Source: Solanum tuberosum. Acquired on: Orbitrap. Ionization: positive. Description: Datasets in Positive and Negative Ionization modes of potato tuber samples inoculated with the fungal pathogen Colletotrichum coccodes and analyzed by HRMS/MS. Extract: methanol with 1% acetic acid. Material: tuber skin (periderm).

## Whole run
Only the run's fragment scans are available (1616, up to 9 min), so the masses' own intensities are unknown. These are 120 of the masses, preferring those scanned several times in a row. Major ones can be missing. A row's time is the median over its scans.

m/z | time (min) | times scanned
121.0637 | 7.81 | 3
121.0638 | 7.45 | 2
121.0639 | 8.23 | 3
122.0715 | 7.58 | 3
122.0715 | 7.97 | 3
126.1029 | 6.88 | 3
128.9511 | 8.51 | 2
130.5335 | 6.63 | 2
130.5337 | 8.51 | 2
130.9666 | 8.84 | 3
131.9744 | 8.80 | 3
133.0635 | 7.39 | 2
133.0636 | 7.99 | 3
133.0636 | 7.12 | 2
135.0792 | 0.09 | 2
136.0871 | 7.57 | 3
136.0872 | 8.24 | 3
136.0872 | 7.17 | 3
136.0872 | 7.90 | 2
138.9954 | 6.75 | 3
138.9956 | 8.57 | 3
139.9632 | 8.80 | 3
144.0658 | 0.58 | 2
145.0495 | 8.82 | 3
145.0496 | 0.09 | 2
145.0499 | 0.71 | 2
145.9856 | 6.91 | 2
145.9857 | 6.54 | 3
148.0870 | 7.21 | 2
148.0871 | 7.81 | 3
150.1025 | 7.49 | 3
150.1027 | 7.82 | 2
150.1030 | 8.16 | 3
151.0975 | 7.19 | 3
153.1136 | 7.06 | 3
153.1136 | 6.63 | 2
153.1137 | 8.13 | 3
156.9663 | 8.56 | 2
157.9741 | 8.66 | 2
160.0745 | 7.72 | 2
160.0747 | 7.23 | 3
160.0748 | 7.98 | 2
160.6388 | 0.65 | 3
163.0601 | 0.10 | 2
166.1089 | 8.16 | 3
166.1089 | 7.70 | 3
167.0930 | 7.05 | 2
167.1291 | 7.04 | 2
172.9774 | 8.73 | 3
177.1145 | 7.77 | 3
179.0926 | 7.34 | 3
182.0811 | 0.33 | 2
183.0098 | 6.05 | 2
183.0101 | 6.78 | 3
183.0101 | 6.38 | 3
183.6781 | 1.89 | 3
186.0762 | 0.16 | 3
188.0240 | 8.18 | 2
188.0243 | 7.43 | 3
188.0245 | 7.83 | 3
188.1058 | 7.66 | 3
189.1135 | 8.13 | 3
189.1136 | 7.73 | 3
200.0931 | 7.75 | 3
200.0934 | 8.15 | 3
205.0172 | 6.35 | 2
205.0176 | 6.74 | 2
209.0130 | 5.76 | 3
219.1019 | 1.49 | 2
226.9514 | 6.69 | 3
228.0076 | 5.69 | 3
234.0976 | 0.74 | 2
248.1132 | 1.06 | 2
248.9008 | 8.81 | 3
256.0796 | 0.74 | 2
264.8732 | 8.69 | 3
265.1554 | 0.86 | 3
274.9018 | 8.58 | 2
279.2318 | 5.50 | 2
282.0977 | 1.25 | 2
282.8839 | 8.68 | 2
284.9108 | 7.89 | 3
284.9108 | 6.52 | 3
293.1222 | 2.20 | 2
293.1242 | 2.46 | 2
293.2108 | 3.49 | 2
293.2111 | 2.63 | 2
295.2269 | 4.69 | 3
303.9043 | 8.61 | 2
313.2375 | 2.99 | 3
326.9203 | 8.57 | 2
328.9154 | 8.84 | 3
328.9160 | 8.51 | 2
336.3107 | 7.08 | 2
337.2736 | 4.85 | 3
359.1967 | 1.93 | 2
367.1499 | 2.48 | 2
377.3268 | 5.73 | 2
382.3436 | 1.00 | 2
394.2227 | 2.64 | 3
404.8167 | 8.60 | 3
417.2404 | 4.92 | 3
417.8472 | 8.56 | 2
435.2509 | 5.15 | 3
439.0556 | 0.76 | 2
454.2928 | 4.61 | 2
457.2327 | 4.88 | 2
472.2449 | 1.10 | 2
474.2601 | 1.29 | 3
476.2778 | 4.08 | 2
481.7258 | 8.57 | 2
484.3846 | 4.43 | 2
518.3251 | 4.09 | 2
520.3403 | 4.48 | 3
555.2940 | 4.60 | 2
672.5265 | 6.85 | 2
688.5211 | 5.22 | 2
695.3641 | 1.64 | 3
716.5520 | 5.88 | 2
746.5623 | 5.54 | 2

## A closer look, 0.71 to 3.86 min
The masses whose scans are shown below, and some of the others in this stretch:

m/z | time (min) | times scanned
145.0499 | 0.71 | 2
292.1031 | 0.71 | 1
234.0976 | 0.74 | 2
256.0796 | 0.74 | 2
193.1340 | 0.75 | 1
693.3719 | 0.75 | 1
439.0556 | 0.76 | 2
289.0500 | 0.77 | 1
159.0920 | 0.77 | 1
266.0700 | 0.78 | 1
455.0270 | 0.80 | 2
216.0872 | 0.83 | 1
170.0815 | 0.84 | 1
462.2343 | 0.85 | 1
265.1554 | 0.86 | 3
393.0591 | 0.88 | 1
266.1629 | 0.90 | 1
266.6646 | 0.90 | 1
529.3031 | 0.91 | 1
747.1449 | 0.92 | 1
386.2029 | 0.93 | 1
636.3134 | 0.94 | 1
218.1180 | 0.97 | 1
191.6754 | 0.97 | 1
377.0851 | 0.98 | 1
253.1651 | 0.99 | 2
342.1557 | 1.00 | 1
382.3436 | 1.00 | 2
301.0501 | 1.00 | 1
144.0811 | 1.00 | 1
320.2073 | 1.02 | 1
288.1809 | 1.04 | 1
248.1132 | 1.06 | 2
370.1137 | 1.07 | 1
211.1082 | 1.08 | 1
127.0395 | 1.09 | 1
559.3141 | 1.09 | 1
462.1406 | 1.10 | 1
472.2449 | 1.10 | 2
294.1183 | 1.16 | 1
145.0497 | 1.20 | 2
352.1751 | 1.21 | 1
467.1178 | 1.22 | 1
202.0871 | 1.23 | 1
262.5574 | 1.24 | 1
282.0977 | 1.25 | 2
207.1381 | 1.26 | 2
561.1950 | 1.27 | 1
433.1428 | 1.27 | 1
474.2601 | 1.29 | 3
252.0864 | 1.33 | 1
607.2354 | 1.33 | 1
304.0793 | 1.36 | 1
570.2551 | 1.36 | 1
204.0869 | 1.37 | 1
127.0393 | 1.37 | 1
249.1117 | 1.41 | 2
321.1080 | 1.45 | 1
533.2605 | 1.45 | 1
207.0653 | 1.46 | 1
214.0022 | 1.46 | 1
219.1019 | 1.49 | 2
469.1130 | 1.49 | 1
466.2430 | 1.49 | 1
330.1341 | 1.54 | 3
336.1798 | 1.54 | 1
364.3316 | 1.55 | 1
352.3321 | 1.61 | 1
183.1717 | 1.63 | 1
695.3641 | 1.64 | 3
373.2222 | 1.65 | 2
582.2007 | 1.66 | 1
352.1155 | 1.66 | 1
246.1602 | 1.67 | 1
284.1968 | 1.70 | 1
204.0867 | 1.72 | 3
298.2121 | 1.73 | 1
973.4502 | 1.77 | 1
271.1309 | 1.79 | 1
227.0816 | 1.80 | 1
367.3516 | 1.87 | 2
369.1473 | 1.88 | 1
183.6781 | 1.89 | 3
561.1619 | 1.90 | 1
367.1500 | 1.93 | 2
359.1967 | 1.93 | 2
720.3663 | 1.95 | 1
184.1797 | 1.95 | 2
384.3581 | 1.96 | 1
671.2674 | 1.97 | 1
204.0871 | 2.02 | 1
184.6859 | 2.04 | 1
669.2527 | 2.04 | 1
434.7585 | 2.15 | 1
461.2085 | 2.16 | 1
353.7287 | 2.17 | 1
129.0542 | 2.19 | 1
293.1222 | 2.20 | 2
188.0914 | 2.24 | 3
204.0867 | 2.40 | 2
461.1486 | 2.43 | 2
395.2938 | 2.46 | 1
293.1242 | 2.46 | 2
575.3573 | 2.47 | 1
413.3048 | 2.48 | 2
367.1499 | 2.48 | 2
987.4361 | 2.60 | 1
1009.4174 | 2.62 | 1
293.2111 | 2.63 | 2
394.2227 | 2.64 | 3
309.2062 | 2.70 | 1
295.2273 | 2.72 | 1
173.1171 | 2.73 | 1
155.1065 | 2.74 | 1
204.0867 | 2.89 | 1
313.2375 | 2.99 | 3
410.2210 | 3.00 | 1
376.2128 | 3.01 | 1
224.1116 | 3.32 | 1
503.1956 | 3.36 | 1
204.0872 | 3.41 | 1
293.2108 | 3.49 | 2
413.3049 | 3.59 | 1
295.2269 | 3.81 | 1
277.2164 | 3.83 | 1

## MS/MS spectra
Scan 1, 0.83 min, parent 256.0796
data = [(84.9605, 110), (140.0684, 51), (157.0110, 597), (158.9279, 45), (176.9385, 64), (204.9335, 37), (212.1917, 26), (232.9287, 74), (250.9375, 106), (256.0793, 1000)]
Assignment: C9H15NNaO6+; most likely C9H15NO6 as [M+Na]+. No structure assigned. Class: Carboxylic acids and derivatives.
Structure candidates for C9H15NO6 [M+Na]+, most likely first:
  CC(C)C(NC(=O)C(O)CC(=O)O)C(=O)O: 0.46
  2-(2-amino-3-methylbutanoyl)oxybutanedioic acid, CC(C)C(N)C(=O)OC(CC(=O)O)C(=O)O: 0.08
  CC(C)C(NC(=O)CC(O)C(=O)O)C(=O)O: 0.06
  2-[[2-(carboxymethoxy)acetyl]amino]-3-methylbutanoic acid, CC(C)C(NC(=O)COCC(=O)O)C(=O)O (in silico): 0.06
  other: 0.34
Peaks:
  m/z 140.0684 C5H11NNaO2+
  m/z 157.0110 C4H6NaO5+ loss of C5H9NO
  m/z 256.0793 precursor

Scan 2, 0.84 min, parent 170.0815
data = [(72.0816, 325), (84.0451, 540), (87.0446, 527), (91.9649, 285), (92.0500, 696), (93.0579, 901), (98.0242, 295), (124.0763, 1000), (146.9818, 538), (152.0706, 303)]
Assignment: Composition C8H12NO3+; not identified further. Possibly formed in the source.
Peaks:
  m/z 72.0816 C4H10N+ loss of C4H2O3
  m/z 84.0451 C4H6NO+ loss of C4H6O2
  m/z 87.0446 C4H7O2+ loss of C4H5NO
  m/z 92.0500 C6H6N+ loss of C2H6O3
  m/z 93.0579 C6H7N+•
  m/z 98.0242 C4H4NO2+ loss of C4H8O
  m/z 124.0763 C7H10NO+ loss of CH2O2
  m/z 152.0706 C8H10NO2+ loss of H2O

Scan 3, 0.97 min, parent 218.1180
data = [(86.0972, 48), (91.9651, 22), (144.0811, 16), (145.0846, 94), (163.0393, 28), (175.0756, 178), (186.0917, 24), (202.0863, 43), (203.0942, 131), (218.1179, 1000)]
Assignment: Composition C13H16NO2+; not identified further.
Peaks:
  m/z 86.0972 C5H12N+
  m/z 144.0811 C10H10N+ loss of C3H6O2
  m/z 175.0756 C11H11O2+ loss of C2H5N
  m/z 186.0917 C12H12NO+ loss of CH4O
  m/z 202.0863 C12H12NO2+ loss of CH4
  m/z 203.0942 C12H13NO2+•
  m/z 218.1179 precursor

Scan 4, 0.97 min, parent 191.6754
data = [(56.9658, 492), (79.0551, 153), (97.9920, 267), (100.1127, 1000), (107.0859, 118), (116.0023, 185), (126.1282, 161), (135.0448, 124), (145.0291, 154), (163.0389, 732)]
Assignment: Unknown.

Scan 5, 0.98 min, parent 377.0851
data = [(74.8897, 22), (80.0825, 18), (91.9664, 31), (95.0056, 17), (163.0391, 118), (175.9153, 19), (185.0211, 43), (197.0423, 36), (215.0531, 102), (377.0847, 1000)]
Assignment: C16H18NaO9+; most likely C16H18O9 as [M+Na]+. No structure assigned.
Structure candidates for C16H18O9 [M+Na]+, most likely first:
  1-Caffeoylquinic acid, O=C(C=Cc1ccc(O)c(O)c1)OC1(C(=O)O)CC(O)C(O)C(O)C1: 0.12
  Cryptochlorogenic acid, O=C(C=Cc1ccc(O)c(O)c1)OC1C(O)CC(O)(C(=O)O)CC1O: 0.12
  other: 0.76
Peaks:
  m/z 163.0391 C9H7O3+
  m/z 185.0211 C9H6NaO3+
  m/z 197.0423 C7H10NaO5+
  m/z 215.0531 C7H12NaO6+
  m/z 377.0847 precursor

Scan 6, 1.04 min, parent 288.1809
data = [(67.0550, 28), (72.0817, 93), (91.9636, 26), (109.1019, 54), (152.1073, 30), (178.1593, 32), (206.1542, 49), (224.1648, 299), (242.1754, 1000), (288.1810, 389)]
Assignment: C14H26NO5+; most likely C14H25NO5 as [M+H]+. No structure assigned.
Peaks:
  m/z 72.0817 C4H10N+
  m/z 109.1019 C8H13+
  m/z 206.1542 C13H20NO+
  m/z 224.1648 C13H22NO2+ loss of CH2O2 + H2O
  m/z 242.1754 C13H24NO3+ loss of CH2O2
  m/z 288.1810 precursor

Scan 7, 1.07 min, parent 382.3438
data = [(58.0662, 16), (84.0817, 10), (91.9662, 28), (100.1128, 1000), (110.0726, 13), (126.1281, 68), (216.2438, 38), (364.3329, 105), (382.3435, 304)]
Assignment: C22H44N3O2+; most likely C22H43N3O2 as [M+H]+. No structure assigned.
Peaks:
  m/z 100.1128 C6H14N+
  m/z 126.1281 C8H16N+
  m/z 364.3329 C22H42N3O+ loss of H2O
  m/z 382.3435 precursor

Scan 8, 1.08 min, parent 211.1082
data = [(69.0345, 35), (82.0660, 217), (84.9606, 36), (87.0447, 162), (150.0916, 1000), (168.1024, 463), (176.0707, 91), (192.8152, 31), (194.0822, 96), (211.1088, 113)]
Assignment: C10H15N2O3+; most likely C10H14N2O3 as [M+H]+. No structure assigned.
Peaks:
  m/z 82.0660 C5H8N+
  m/z 87.0447 C4H7O2+
  m/z 150.0916 C9H12NO+ loss of CH3NO2
  m/z 168.1024 C9H14NO2+ loss of HNCO
  m/z 176.0707 C10H10NO2+ loss of H2O + NH3
  m/z 194.0822 C10H12NO3+ loss of NH3
  m/z 211.1088 precursor

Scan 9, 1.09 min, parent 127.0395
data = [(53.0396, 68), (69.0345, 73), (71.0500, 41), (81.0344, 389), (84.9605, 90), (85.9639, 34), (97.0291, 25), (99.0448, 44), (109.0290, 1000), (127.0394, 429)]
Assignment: Composition C6H7O3+; not identified further. Possibly formed in the source.
Peaks:
  m/z 53.0396 C4H5+ loss of C2H2O3
  m/z 69.0345 C4H5O+ loss of C2H2O2
  m/z 71.0500 C4H7O+ loss of C2O2
  m/z 81.0344 C5H5O+ loss of CH2O2
  m/z 99.0448 C5H7O2+ loss of CO
  m/z 109.0290 C6H5O2+ loss of H2O
  m/z 127.0394 precursor

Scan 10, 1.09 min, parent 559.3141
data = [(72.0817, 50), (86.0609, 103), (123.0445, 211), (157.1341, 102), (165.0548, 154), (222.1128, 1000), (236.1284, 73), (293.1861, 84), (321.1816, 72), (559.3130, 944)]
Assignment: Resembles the [M+H]+ spectrum of Kukoamine B (NCCCN(CCCCNCCCNC(=O)CCc1ccc(O)c(O)c1)C(=O)CCc1ccc(O)c(O)c1, m/z 531.3177); the precursor differs by +CO. Ion C29H43N4O7+, neutral C29H42N4O7. The scaffold is a hypothesis.
Peaks:
  m/z 72.0817 C4H10N+
  m/z 86.0609 C4H8NO+
  m/z 123.0445 C7H7O2+
  m/z 157.1341 C8H17N2O+
  m/z 165.0548 C9H9O3+
  m/z 222.1128 C12H16NO3+
  m/z 293.1861 C16H25N2O3+
  m/z 321.1816 C17H25N2O4+
  m/z 559.3130 precursor

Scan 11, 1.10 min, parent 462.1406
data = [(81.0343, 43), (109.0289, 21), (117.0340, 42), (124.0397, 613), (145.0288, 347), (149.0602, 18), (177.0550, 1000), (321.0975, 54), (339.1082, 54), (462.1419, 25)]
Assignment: C22H24NO10+; most likely C22H23NO10 as [M+H]+. No structure assigned.
Structure candidates for C22H23NO10 [M+H]+, most likely first:
  COc1cc(C=CC(=O)OCC2OC(OC(=O)c3cccnc3)C(O)C(O)C2O)ccc1O (in silico): 0.10
  COc1cc(C=CC(=O)OCC2OC([n+]3cccc(C(=O)[O-])c3)C(O)C(O)C2O)ccc1O (in silico): 0.06
  other: 0.84
Peaks:
  m/z 81.0343 C5H5O+
  m/z 117.0340 C8H5O+
  m/z 124.0397 C6H6NO2+
  m/z 145.0288 C9H5O2+
  m/z 177.0550 C10H9O3+
  m/z 321.0975 C16H17O7+
  m/z 339.1082 C16H19O8+
  m/z 462.1419 precursor

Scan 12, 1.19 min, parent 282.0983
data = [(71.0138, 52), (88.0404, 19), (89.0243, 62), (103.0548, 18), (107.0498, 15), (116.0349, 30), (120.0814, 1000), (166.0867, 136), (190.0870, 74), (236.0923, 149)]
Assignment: C13H16NO6+; most likely C13H15NO6 as [M+H]+. No structure assigned.
Structure candidates for C13H15NO6 [M+H]+, most likely first:
  O=C(CC(O)C(=O)O)NC(Cc1ccccc1)C(=O)O (in silico): 0.18
  O=C(O)CC(O)C(=O)NC(Cc1ccccc1)C(=O)O (in silico): 0.05
  other: 0.77
Peaks:
  m/z 71.0138 C3H3O2+
  m/z 89.0243 C3H5O3+
  m/z 120.0814 C8H10N+
  m/z 166.0867 C9H12NO2+
  m/z 190.0870 C11H12NO2+ loss of C2H4O4
  m/z 236.0923 C12H14NO4+ loss of CH2O2

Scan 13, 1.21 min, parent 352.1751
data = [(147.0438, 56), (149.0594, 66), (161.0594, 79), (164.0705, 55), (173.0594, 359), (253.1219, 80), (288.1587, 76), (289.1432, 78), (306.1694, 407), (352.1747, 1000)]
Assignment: C18H26NO6+; most likely C18H25NO6 as [M+H]+. No structure assigned.
Structure candidates for C18H25NO6 [M+H]+, most likely first:
  O=C(O)CCCCCCCC1NC(C(=O)O)Cc2cc(O)c(O)cc21 (in silico): 0.15
  other: 0.85
Peaks:
  m/z 147.0438 C9H7O2+
  m/z 149.0594 C9H9O2+
  m/z 161.0594 C10H9O2+
  m/z 164.0705 C9H10NO2+
  m/z 173.0594 C11H9O2+
  m/z 253.1219 C17H17O2+
  m/z 288.1587 C17H22NO3+ loss of CH2O2 + H2O
  m/z 289.1432 C17H21O4+ loss of CH5NO2
  m/z 306.1694 C17H24NO4+ loss of CH2O2
  m/z 352.1747 precursor

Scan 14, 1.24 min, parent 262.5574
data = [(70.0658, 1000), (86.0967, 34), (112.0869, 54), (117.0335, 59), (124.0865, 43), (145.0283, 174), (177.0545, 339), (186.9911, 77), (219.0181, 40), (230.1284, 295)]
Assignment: Unassigned.

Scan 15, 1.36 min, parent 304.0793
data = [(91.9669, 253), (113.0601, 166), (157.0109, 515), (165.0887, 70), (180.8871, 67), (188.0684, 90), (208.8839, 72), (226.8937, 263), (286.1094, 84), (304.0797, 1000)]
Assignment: Composition C13H15NNaO6+; not identified further. Another ion of the same compound would help confirm this.

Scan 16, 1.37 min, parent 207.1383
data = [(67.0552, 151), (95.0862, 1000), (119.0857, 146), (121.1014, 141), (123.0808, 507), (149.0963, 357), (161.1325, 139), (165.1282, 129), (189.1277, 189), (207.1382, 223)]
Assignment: Composition C13H19O2+; not identified further.
Structure candidates for C13H18O2 [M+H]+, most likely first:
  4-Oxo-b-ionone, CC(=O)C=CC1=C(C)C(=O)CCC1(C)C: 0.08
  3,5,5-trimethyl-4-[(E)-3-oxobut-1-enyl]cyclohex-2-en-1-one, CC(=O)C=CC1C(C)=CC(=O)CC1(C)C: 0.05
  other: 0.87
Peaks:
  m/z 67.0552 C5H7+
  m/z 95.0862 C7H11+
  m/z 119.0857 C9H11+ loss of C4H8O2
  m/z 121.1014 C9H13+ loss of C4H6O2
  m/z 123.0808 C8H11O+ loss of C5H8O
  m/z 149.0963 C10H13O+ loss of C3H6O
  m/z 161.1325 C12H17+ loss of CH2O2
  m/z 165.1282 C11H17O+ loss of C2H2O
  m/z 189.1277 C13H17O+ loss of H2O
  m/z 207.1382 precursor

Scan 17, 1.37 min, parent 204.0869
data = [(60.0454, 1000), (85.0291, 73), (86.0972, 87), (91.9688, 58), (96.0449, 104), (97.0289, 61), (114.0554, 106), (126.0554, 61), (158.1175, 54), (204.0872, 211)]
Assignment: Composition C8H14NO5+; not identified further.
Peaks:
  m/z 60.0454 C2H6NO+
  m/z 85.0291 C4H5O2+
  m/z 86.0972 C5H12N+
  m/z 96.0449 C5H6NO+
  m/z 97.0289 C5H5O2+
  m/z 114.0554 C5H8NO2+ loss of C3H6O3
  m/z 126.0554 C6H8NO2+ loss of C2H6O3
  m/z 204.0872 precursor

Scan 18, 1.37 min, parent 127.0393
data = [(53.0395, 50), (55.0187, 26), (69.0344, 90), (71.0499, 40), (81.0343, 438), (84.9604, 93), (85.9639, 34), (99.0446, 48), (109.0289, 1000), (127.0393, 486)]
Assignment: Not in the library, but it fragments like a known compound (Cc1cc(O)c(C)o1) offset by +13.9793 = +O -H2. So [M+H]+ of C6H6O3. Suggests CH2 oxidized to a carbonyl. The link is tentative.
Peaks:
  m/z 55.0187 C3H3O+ loss of C3H4O2
  m/z 69.0344 C4H5O+ loss of C2H2O2
  m/z 71.0499 C4H7O+ loss of C2O2
  m/z 81.0343 C5H5O+ loss of CH2O2
  m/z 99.0446 C5H7O2+ loss of CO
  m/z 109.0289 C6H5O2+ loss of H2O
  m/z 127.0393 precursor

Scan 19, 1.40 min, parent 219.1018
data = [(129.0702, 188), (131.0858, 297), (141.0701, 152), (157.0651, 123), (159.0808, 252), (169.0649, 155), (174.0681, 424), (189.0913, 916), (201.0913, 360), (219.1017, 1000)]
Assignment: Composition C13H15O3+; not identified further.
Peaks:
  m/z 129.0702 C10H9+ loss of C3H6O3
  m/z 131.0858 C10H11+ loss of C3H4O3
  m/z 141.0701 C11H9+ loss of C2H6O3
  m/z 157.0651 C11H9O+ loss of C2H6O2
  m/z 159.0808 C11H11O+ loss of C2H4O2
  m/z 169.0649 C12H9O+
  m/z 174.0681 C11H10O2+•
  m/z 189.0913 C12H13O2+ loss of CH2O
  m/z 201.0913 C13H13O2+ loss of H2O
  m/z 219.1017 precursor

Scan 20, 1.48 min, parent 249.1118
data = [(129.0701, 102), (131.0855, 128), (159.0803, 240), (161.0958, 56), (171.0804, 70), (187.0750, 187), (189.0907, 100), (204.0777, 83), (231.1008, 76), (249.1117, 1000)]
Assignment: Composition C14H17O4+; not identified further.
Peaks:
  m/z 129.0701 C10H9+
  m/z 131.0855 C10H11+
  m/z 159.0803 C11H11O+ loss of C3H6O3
  m/z 161.0958 C11H13O+ loss of C3H4O3
  m/z 171.0804 C12H11O+ loss of C2H6O3
  m/z 187.0750 C12H11O2+ loss of C2H6O2
  m/z 189.0907 C12H13O2+ loss of C2H4O2
  m/z 204.0777 C12H12O3+•
  m/z 231.1008 C14H15O3+ loss of H2O
  m/z 249.1117 precursor

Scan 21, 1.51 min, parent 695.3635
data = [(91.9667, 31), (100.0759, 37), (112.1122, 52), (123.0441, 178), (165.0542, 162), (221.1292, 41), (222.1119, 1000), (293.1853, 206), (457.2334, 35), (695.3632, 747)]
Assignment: C37H51N4O9+; most likely C37H50N4O9 as [M+H]+. No structure assigned. Class: Phenols.
Structure candidates for C37H50N4O9 [M+H]+, most likely first:
  NCCCN(CCCCN(CCCNC(=O)CCc1ccc(O)c(O)c1)C(=O)CCc1ccc(O)c(O)c1)C(=O)CCc1ccc(O)c(O)c1: 0.20
  O=C(CCc1ccc(O)c(O)c1)NCCCNCCCCN(CCCNC(=O)CCc1ccc(O)c(O)c1)C(=O)CCc1ccc(O)c(O)c1 (in silico): 0.15
  other: 0.65
Peaks:
  m/z 112.1122 C7H14N+
  m/z 123.0441 C7H7O2+
  m/z 165.0542 C9H9O3+
  m/z 221.1292 C12H17N2O2+
  m/z 293.1853 C16H25N2O3+
  m/z 695.3632 precursor

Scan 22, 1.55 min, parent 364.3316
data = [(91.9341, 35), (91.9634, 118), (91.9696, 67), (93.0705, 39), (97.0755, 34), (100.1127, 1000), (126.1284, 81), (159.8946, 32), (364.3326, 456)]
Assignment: Formula candidates: C22H42N3O+ 0.55. If right, neutral C22H41N3O, [M+H]+. Under C22H42N3O+: assigned product ions: 126.1284 C8H16N+, 100.1127 C6H14N+.

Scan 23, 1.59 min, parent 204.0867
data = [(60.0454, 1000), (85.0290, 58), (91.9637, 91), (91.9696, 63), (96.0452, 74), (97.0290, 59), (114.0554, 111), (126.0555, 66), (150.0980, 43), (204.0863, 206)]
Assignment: Composition C8H14NO5+; not identified further.
Structure candidates for C8H15NO6 [M+H-H2O]+, most likely first:
  N-Acetyl-glucopyranosylamine, CC(=O)NC1OC(CO)C(O)C(O)C1O: 0.13
  other: 0.87
Peaks:
  m/z 60.0454 C2H6NO+
  m/z 85.0290 C4H5O2+
  m/z 96.0452 C5H6NO+
  m/z 97.0290 C5H5O2+
  m/z 114.0554 C5H8NO2+ loss of C3H6O3
  m/z 126.0555 C6H8NO2+ loss of C2H6O3
  m/z 204.0863 precursor

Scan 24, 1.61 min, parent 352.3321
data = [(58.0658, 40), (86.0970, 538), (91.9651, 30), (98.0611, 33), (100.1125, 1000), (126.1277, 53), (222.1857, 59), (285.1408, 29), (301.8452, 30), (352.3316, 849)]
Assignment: Formula candidates: C21H42N3O+ 0.77. If right, neutral C21H41N3O, [M+H]+. Under C21H42N3O+: peaks explained: 222.1857 C14H24NO+, 126.1277 C8H16N+, 100.1125 C6H14N+, 86.0970 C5H12N+, 58.0658 C3H8N+.

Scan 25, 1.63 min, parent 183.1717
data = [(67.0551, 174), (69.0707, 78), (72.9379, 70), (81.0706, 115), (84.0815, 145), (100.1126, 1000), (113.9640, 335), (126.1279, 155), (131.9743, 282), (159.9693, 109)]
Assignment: Fragments with one fitting formula: 126.1279 C8H16N+.

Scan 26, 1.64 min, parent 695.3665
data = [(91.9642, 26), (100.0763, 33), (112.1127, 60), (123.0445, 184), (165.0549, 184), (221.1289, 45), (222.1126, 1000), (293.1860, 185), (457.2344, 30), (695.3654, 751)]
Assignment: Composition C37H51N4O9+; not identified further.
Peaks:
  m/z 112.1127 C7H14N+
  m/z 123.0445 C7H7O2+
  m/z 165.0549 C9H9O3+
  m/z 221.1289 C12H17N2O2+
  m/z 222.1126 C12H16NO3+
  m/z 293.1860 C16H25N2O3+
  m/z 695.3654 precursor

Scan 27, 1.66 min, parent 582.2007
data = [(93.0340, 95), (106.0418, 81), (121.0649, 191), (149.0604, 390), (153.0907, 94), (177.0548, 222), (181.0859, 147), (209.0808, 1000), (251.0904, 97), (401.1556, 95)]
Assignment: Formula candidates: C21H37NNaO16+ 0.31. Fragments with one fitting formula: 93.0340 C6H5O+.

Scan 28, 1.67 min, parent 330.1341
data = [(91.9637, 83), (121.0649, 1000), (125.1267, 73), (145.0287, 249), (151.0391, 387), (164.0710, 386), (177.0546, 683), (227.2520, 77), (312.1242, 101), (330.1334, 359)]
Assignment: C18H20NO5+; most likely C18H19NO5 as [M+H]+. No structure assigned.
Peaks:
  m/z 121.0649 C8H9O+
  m/z 145.0287 C9H5O2+
  m/z 151.0391 C8H7O3+
  m/z 164.0710 C9H10NO2+
  m/z 177.0546 C10H9O3+
  m/z 312.1242 C18H18NO4+ loss of H2O
  m/z 330.1334 precursor

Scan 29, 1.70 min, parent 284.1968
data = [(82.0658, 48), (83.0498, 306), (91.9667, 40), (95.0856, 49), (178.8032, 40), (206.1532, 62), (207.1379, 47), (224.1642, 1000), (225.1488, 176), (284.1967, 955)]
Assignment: Formula candidates: C14H26N3O3+ 0.72. If right, neutral C14H25N3O3, [M+H]+. Under C14H26N3O3+: fragments: 225.1488 C13H21O3+, 224.1642 C13H22NO2+, 207.1379 C13H19O2+, 95.0856 C7H11+, 83.0498 C5H7O+, 82.0658 C5H8N+.

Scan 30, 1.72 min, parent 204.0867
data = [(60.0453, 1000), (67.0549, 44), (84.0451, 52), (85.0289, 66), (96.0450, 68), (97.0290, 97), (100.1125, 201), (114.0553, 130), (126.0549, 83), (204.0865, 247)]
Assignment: Composition C8H14NO5+; not identified further.
Peaks:
  m/z 60.0453 C2H6NO+
  m/z 67.0549 C5H7+
  m/z 84.0451 C4H6NO+
  m/z 85.0289 C4H5O2+
  m/z 96.0450 C5H6NO+
  m/z 97.0290 C5H5O2+
  m/z 114.0553 C5H8NO2+ loss of C3H6O3
  m/z 126.0549 C6H8NO2+ loss of C2H6O3
  m/z 204.0865 precursor

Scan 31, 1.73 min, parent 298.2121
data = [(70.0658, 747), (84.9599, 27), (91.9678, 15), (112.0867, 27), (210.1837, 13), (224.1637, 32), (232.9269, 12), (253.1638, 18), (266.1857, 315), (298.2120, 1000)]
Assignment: Formula candidates: C15H28N3O3+ 0.22. Losses from the precursor: CH4O to 266.1857. Fragments with one fitting formula: 70.0658 C4H8N+. Often a marker: 70.0658 (proline immonium); isomers are possible.

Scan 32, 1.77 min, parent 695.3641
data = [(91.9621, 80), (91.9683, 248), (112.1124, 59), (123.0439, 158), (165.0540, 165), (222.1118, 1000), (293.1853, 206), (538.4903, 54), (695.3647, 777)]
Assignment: C37H51N4O9+; most likely C37H50N4O9 as [M+H]+. No structure assigned. Class: Phenols.
Structure candidates for C37H50N4O9 [M+H]+, most likely first:
  NCCCN(CCCCN(CCCNC(=O)CCc1ccc(O)c(O)c1)C(=O)CCc1ccc(O)c(O)c1)C(=O)CCc1ccc(O)c(O)c1: 0.20
  O=C(CCc1ccc(O)c(O)c1)NCCCNCCCCN(CCCNC(=O)CCc1ccc(O)c(O)c1)C(=O)CCc1ccc(O)c(O)c1 (in silico): 0.15
  other: 0.65
Peaks:
  m/z 112.1124 C7H14N+
  m/z 123.0439 C7H7O2+
  m/z 165.0540 C7H7N3O2+•
  m/z 293.1853 C16H25N2O3+
  m/z 695.3647 precursor

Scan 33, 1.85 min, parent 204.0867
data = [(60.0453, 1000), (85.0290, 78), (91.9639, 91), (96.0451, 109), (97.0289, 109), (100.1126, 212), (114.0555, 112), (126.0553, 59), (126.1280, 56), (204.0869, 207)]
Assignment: Composition C8H14NO5+; not identified further. Class: Organooxygen compounds.
Peaks:
  m/z 60.0453 C2H6NO+
  m/z 85.0290 C4H5O2+
  m/z 96.0451 C5H6NO+
  m/z 97.0289 C5H5O2+
  m/z 114.0555 C5H8NO2+ loss of C3H6O3
  m/z 126.0553 C6H8NO2+ loss of C2H6O3
  m/z 204.0869 precursor

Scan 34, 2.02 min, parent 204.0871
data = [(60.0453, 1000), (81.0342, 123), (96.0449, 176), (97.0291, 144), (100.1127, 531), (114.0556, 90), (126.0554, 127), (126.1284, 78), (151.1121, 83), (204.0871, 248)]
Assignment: Composition C8H14NO5+; not identified further.
Peaks:
  m/z 60.0453 C2H6NO+
  m/z 81.0342 C5H5O+
  m/z 96.0449 C5H6NO+
  m/z 97.0291 C5H5O2+
  m/z 114.0556 C5H8NO2+ loss of C3H6O3
  m/z 126.0554 C6H8NO2+ loss of C2H6O3
  m/z 204.0871 precursor

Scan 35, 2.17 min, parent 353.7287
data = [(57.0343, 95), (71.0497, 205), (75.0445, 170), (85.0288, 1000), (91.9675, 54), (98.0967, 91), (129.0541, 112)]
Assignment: Fragments with one fitting formula: 98.0967 C6H12N+, 85.0288 C4H5O2+, 75.0445 C3H7O2+, 71.0497 C4H7O+, 57.0343 C3H5O+.

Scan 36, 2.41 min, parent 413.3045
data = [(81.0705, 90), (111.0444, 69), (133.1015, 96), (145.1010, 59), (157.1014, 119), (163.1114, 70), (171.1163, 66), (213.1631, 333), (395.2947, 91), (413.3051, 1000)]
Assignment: Composition C27H41O3+; not identified further.
Peaks:
  m/z 81.0705 C6H9+
  m/z 111.0444 C6H7O2+
  m/z 133.1015 C10H13+
  m/z 145.1010 C11H13+
  m/z 157.1014 C12H13+
  m/z 163.1114 C11H15O+
  m/z 171.1163 C13H15+
  m/z 213.1631 C16H21+
  m/z 395.2947 C27H39O2+ loss of H2O
  m/z 413.3051 precursor

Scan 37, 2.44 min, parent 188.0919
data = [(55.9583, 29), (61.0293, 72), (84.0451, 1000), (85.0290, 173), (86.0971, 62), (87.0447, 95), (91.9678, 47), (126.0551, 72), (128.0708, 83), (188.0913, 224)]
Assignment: Composition C8H14NO4+; not identified further.
Structure candidates for C8H15NO5 [M+H-H2O]+, most likely first:
  2-(Acetylamino)-2,6-Dideoxy-Alpha-Galactopyranose, CC(=O)NC1C(O)OC(C)C(O)C1O: 0.44
  N-(3,4,5-trihydroxy-6-methyloxan-2-yl)acetamide, CC(=O)NC1OC(C)C(O)C(O)C1O: 0.05
  other: 0.51
Peaks:
  m/z 61.0293 C2H5O2+
  m/z 84.0451 C4H6NO+
  m/z 85.0290 C4H5O2+
  m/z 86.0971 C5H12N+
  m/z 87.0447 C4H7O2+
  m/z 126.0551 C6H8NO2+ loss of C2H6O2
  m/z 128.0708 C6H10NO2+ loss of C2H4O2
  m/z 188.0913 precursor

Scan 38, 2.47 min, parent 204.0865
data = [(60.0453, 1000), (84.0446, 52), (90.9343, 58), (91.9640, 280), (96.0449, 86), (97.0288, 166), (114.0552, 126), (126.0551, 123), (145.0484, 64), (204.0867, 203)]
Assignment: Composition C8H14NO5+; not identified further.
Structure candidates for C8H15NO6 [M+H-H2O]+, most likely first:
  N-Acetyl-glucopyranosylamine, CC(=O)NC1OC(CO)C(O)C(O)C1O: 0.13
  other: 0.87
Peaks:
  m/z 60.0453 C2H6NO+
  m/z 84.0446 C4H6NO+
  m/z 96.0449 C5H6NO+
  m/z 97.0288 C5H5O2+
  m/z 114.0552 C5H8NO2+ loss of C3H6O3
  m/z 126.0551 C6H8NO2+ loss of C2H6O3
  m/z 204.0867 precursor

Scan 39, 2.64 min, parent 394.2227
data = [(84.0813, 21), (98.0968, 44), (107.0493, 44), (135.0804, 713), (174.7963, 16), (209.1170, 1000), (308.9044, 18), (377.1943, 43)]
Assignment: C21H28O6, seen as [M+NH4]+; assigned to Bisphenol A bis(2,3-dihydroxypropyl) ether, CC(C)(c1ccc(OCC(O)CO)cc1)c1ccc(OCC(O)CO)cc1.
Structure candidates for C21H28O6 [M+NH4]+, most likely first:
  Bisphenol A bis(2,3-dihydroxypropyl) ether, CC(C)(c1ccc(OCC(O)CO)cc1)c1ccc(OCC(O)CO)cc1: 0.93
  other: 0.07
Peaks:
  m/z 107.0493 C7H7O+
  m/z 135.0804 C9H11O+
  m/z 209.1170 C12H17O3+

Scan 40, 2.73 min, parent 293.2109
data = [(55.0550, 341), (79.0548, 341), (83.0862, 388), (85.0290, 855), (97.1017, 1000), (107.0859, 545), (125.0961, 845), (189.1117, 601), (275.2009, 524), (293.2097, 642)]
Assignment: Composition C18H29O3+; not identified further.
Peaks:
  m/z 55.0550 C4H7+
  m/z 79.0548 C6H7+
  m/z 83.0862 C6H11+
  m/z 85.0290 C4H5O2+
  m/z 97.1017 C7H13+
  m/z 107.0859 C8H11+
  m/z 125.0961 C8H13O+
  m/z 275.2009 C18H27O2+ loss of H2O
  m/z 293.2097 precursor

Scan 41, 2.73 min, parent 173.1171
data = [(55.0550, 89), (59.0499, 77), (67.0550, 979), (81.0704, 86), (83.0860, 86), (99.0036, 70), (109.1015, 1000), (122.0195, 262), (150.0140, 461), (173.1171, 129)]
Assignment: C9H17O3+; most likely C9H16O3 as [M+H]+. No structure assigned.
Structure candidates for C9H16O3 [M+H]+, most likely first:
  FA 9:1+1O, O=CCCCCCCCC(=O)O: 0.11
  other: 0.89
Peaks:
  m/z 55.0550 C4H7+
  m/z 59.0499 C3H7O+
  m/z 67.0550 C5H7+
  m/z 81.0704 C6H9+ loss of C3H8O3
  m/z 83.0860 C6H11+ loss of C3H6O3
  m/z 109.1015 C8H13+ loss of CH2O2 + H2O
  m/z 173.1171 precursor

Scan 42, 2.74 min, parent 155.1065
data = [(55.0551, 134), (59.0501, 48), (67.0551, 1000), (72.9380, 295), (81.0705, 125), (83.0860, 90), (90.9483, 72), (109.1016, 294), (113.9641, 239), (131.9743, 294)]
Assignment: C9H15O2+; most likely C9H14O2 as [M+H]+. No structure assigned.
Peaks:
  m/z 55.0551 C4H7+
  m/z 59.0501 C3H7O+ loss of C6H8O
  m/z 67.0551 C5H7+ loss of C4H8O2
  m/z 81.0705 C6H9+ loss of C3H6O2
  m/z 83.0860 C6H11+ loss of C3H4O2
  m/z 109.1016 C8H13+ loss of CH2O2

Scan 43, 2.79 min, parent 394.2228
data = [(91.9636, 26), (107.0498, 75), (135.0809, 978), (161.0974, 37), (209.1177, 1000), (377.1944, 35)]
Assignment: C21H28O6, seen as [M+NH4]+; assigned to Bisphenol A bis(2,3-dihydroxypropyl) ether, CC(C)(c1ccc(OCC(O)CO)cc1)c1ccc(OCC(O)CO)cc1.
Structure candidates for C21H28O6 [M+NH4]+, most likely first:
  Bisphenol A bis(2,3-dihydroxypropyl) ether, CC(C)(c1ccc(OCC(O)CO)cc1)c1ccc(OCC(O)CO)cc1: 0.93
  other: 0.07
Peaks:
  m/z 107.0498 C7H7O+
  m/z 135.0809 C9H11O+
  m/z 209.1177 C12H17O3+

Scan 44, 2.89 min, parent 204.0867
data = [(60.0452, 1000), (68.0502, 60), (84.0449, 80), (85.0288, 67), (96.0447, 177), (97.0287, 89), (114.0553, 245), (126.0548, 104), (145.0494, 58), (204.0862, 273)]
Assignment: Composition C8H14NO5+; not identified further.
Peaks:
  m/z 60.0452 C2H6NO+
  m/z 68.0502 C4H6N+
  m/z 84.0449 C4H6NO+
  m/z 85.0288 C4H5O2+
  m/z 96.0447 C5H6NO+
  m/z 97.0287 C5H5O2+
  m/z 114.0553 C5H8NO2+ loss of C3H6O3
  m/z 126.0548 C6H8NO2+ loss of C2H6O3
  m/z 145.0494 C6H9O4+ loss of C2H5NO
  m/z 204.0862 precursor

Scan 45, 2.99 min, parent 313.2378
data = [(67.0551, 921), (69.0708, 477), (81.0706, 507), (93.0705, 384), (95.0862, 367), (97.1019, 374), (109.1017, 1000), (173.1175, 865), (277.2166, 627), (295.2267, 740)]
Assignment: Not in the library, but it fragments like FA 18:2;O offset by +15.9949 = +O. Ion C18H33O4+, neutral C18H32O4. The formula is firmer than the structure.
Peaks:
  m/z 67.0551 C5H7+
  m/z 69.0708 C5H9+
  m/z 81.0706 C6H9+
  m/z 93.0705 C7H9+
  m/z 95.0862 C7H11+
  m/z 97.1019 C7H13+
  m/z 109.1017 C8H13+
  m/z 277.2166 C18H29O2+ loss of 2 H2O
  m/z 295.2267 C18H31O3+ loss of H2O

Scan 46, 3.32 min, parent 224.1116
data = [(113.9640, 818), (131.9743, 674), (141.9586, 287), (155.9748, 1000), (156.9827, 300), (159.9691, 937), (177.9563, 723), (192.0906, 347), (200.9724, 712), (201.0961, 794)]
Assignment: No confident match or formula.

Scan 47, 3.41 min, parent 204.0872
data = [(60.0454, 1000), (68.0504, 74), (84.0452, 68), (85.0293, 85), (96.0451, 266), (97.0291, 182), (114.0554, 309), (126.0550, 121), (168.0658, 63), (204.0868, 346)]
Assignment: Composition C8H14NO5+; not identified further.
Peaks:
  m/z 60.0454 C2H6NO+
  m/z 68.0504 C4H6N+
  m/z 84.0452 C4H6NO+
  m/z 85.0293 C4H5O2+
  m/z 96.0451 C5H6NO+
  m/z 97.0291 C5H5O2+
  m/z 114.0554 C5H8NO2+ loss of C3H6O3
  m/z 126.0550 C6H8NO2+ loss of C2H6O3
  m/z 168.0658 C8H10NO3+ loss of 2 H2O
  m/z 204.0868 precursor

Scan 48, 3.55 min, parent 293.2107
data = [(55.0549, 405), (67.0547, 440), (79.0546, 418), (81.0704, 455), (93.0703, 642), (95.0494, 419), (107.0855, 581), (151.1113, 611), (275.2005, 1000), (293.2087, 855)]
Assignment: Composition C18H29O3+; not identified further.
Peaks:
  m/z 55.0549 C4H7+
  m/z 67.0547 C5H7+
  m/z 79.0546 C6H7+
  m/z 81.0704 C6H9+
  m/z 93.0703 C7H9+
  m/z 95.0494 C6H7O+
  m/z 107.0855 C8H11+
  m/z 151.1113 C10H15O+
  m/z 275.2005 C18H27O2+ loss of H2O
  m/z 293.2087 precursor

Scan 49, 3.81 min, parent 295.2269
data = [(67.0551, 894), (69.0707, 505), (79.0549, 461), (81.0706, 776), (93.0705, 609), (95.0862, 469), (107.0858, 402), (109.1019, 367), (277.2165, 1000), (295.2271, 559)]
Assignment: A weak lead: FA 18:3;O, C18H30O3, [M+H]+.
Peaks:
  m/z 67.0551 C5H7+
  m/z 69.0707 C5H9+
  m/z 79.0549 C6H7+
  m/z 81.0706 C6H9+
  m/z 93.0705 C7H9+
  m/z 95.0862 C7H11+
  m/z 107.0858 C8H11+
  m/z 109.1019 C8H13+
  m/z 277.2165 C18H29O2+ loss of H2O
  m/z 295.2271 precursor

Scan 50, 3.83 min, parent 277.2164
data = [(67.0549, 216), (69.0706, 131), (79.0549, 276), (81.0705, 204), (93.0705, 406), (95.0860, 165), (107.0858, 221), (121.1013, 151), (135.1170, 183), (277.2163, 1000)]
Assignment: Comes out with scan 49, and together they fit one molecule, C18H30O3, as [M+H]+ there and [M+H-H2O]+ here. That would make the ion C18H29O2+.
Peaks:
  m/z 67.0549 C5H7+
  m/z 69.0706 C5H9+
  m/z 79.0549 C6H7+
  m/z 81.0705 C6H9+
  m/z 93.0705 C7H9+
  m/z 95.0860 C7H11+
  m/z 107.0858 C8H11+
  m/z 121.1013 C9H13+
  m/z 135.1170 C10H15+
  m/z 277.2163 precursor

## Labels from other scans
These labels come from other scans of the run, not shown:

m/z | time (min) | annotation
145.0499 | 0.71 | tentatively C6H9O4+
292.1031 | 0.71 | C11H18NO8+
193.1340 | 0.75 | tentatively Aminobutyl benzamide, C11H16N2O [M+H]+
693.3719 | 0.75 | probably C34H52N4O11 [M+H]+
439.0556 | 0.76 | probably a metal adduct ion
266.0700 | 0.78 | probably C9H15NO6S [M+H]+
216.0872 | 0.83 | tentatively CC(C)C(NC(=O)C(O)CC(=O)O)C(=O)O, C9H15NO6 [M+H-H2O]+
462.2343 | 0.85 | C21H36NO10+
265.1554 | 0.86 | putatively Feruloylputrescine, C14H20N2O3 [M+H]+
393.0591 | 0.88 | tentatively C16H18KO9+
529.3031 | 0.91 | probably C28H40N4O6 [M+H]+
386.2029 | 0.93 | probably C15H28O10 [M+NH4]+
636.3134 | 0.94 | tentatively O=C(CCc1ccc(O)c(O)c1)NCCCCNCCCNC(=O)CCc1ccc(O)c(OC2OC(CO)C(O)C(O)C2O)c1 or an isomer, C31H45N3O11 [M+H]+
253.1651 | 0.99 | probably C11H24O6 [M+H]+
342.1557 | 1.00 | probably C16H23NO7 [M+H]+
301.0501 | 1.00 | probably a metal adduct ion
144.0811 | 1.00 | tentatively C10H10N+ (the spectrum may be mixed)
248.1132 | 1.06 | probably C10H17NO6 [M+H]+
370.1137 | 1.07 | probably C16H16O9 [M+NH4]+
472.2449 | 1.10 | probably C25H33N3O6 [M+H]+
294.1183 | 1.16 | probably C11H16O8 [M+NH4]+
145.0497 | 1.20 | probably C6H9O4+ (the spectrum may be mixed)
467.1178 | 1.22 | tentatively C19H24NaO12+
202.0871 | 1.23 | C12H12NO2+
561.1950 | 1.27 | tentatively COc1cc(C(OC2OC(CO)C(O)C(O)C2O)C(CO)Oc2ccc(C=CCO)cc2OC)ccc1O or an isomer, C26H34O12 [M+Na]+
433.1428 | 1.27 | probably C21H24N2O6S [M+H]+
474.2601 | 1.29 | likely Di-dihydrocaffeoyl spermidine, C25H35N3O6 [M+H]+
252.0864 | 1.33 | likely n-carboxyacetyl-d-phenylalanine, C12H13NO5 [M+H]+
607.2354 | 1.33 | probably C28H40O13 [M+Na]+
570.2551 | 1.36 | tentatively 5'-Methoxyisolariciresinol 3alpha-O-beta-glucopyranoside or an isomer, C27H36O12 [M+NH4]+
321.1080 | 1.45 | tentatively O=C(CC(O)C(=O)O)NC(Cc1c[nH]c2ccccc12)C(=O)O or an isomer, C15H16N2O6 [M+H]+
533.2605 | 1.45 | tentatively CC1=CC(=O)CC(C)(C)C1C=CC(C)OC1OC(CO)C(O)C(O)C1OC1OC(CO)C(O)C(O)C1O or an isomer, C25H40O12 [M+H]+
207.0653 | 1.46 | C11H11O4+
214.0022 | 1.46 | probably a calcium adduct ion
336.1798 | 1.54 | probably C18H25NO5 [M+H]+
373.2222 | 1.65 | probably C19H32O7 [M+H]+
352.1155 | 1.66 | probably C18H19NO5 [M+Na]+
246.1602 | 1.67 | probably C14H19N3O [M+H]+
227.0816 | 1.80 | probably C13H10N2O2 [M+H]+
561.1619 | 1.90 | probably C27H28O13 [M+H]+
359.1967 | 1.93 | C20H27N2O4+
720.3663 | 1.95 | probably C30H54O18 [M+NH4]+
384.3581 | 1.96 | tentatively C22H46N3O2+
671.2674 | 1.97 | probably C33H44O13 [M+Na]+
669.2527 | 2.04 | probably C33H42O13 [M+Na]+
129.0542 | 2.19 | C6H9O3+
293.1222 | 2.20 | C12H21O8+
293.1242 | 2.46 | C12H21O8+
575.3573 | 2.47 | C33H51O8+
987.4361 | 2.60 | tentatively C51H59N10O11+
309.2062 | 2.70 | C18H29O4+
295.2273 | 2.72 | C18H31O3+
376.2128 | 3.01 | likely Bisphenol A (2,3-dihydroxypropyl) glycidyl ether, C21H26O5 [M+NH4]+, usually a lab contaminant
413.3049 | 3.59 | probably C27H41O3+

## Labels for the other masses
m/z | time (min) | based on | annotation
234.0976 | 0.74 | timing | probably [M+H]+ of the molecule that gives 256.0796 (C9H15NO6)
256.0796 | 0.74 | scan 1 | probably C9H15NO6 [M+Na]+
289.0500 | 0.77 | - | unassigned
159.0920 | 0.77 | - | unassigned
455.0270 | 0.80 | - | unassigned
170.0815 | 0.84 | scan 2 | C8H12NO3+
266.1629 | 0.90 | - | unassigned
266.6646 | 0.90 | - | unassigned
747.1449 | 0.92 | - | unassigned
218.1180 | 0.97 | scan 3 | C13H16NO2+
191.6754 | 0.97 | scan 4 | unassigned
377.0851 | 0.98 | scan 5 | probably C16H18O9 [M+Na]+
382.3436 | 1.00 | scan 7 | probably C22H43N3O2 [M+H]+
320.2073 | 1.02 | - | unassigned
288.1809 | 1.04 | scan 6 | probably C14H25NO5 [M+H]+
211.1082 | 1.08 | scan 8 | probably C10H14N2O3 [M+H]+
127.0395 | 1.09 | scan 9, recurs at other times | C6H7O3+ (perhaps background, or a peak's tail)
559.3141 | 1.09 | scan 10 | probably C29H42N4O7 [M+H]+
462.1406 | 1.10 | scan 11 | probably C22H23NO10 [M+H]+
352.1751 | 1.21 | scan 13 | probably C18H25NO6 [M+H]+
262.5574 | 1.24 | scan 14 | unassigned
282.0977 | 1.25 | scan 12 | probably C13H15NO6 [M+H]+
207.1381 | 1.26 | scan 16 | C13H19O2+
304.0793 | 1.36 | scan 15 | probably C13H15NNaO6+
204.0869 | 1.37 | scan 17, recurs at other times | C8H14NO5+ (perhaps background, or a peak's tail)
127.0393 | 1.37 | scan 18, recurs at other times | probably C6H6O3 [M+H]+ (perhaps background, or a peak's tail)
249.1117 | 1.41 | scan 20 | C14H17O4+
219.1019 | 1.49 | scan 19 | C13H15O3+
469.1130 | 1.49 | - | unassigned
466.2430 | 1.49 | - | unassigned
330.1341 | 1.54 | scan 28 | probably C18H19NO5 [M+H]+
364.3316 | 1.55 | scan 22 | unassigned
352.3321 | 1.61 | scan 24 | unassigned
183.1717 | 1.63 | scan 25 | unassigned
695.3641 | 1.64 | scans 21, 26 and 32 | probably C37H50N4O9 [M+H]+
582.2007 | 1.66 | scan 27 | unassigned
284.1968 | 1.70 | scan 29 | unassigned
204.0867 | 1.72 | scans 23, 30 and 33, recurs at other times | C8H14NO5+ (perhaps background, or a peak's tail)
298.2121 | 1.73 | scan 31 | unassigned
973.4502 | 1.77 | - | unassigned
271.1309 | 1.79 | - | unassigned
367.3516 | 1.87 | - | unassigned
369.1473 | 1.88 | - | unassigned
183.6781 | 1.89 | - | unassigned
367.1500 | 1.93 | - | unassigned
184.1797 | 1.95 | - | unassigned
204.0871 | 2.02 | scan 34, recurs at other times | C8H14NO5+ (perhaps background, or a peak's tail)
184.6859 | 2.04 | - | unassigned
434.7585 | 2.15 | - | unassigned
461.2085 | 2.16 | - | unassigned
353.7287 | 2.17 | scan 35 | unassigned
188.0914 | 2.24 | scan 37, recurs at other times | C8H14NO4+ (perhaps background, or a peak's tail)
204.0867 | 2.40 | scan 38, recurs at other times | C8H14NO5+ (perhaps background, or a peak's tail)
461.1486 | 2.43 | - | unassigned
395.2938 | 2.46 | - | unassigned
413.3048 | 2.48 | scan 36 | C27H41O3+
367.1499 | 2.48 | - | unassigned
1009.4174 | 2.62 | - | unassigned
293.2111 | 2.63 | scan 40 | C18H29O3+
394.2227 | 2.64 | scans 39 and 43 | Bisphenol A bis(2,3-dihydroxypropyl) ether, C21H28O6 [M+NH4]+, usually a lab contaminant
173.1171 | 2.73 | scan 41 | probably C9H16O3 [M+H]+
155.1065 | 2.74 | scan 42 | probably C9H14O2 [M+H]+
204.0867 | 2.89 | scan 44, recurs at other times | C8H14NO5+ (perhaps background, or a peak's tail)
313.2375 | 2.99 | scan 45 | C18H33O4+
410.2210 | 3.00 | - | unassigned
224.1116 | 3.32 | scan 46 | unassigned
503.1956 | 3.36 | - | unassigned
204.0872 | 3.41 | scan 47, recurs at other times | C8H14NO5+ (perhaps background, or a peak's tail)
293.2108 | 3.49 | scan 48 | C18H29O3+
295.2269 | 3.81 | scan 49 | tentatively FA 18:3;O, C18H30O3 [M+H]+
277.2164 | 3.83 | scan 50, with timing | probably [M+H-H2O]+ of the molecule that gives 295.2269 (tentatively FA 18:3;O)

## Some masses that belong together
- At 0.74 min, 2 masses probably come from one molecule, C9H15NO6: 256.0796 [M+Na]+ and 234.0976 [M+H]+.
- At 3.81 min, 2 masses probably come from one molecule, tentatively FA 18:3;O (C18H30O3): 295.2269 [M+H]+ and 277.2164 [M+H-H2O]+.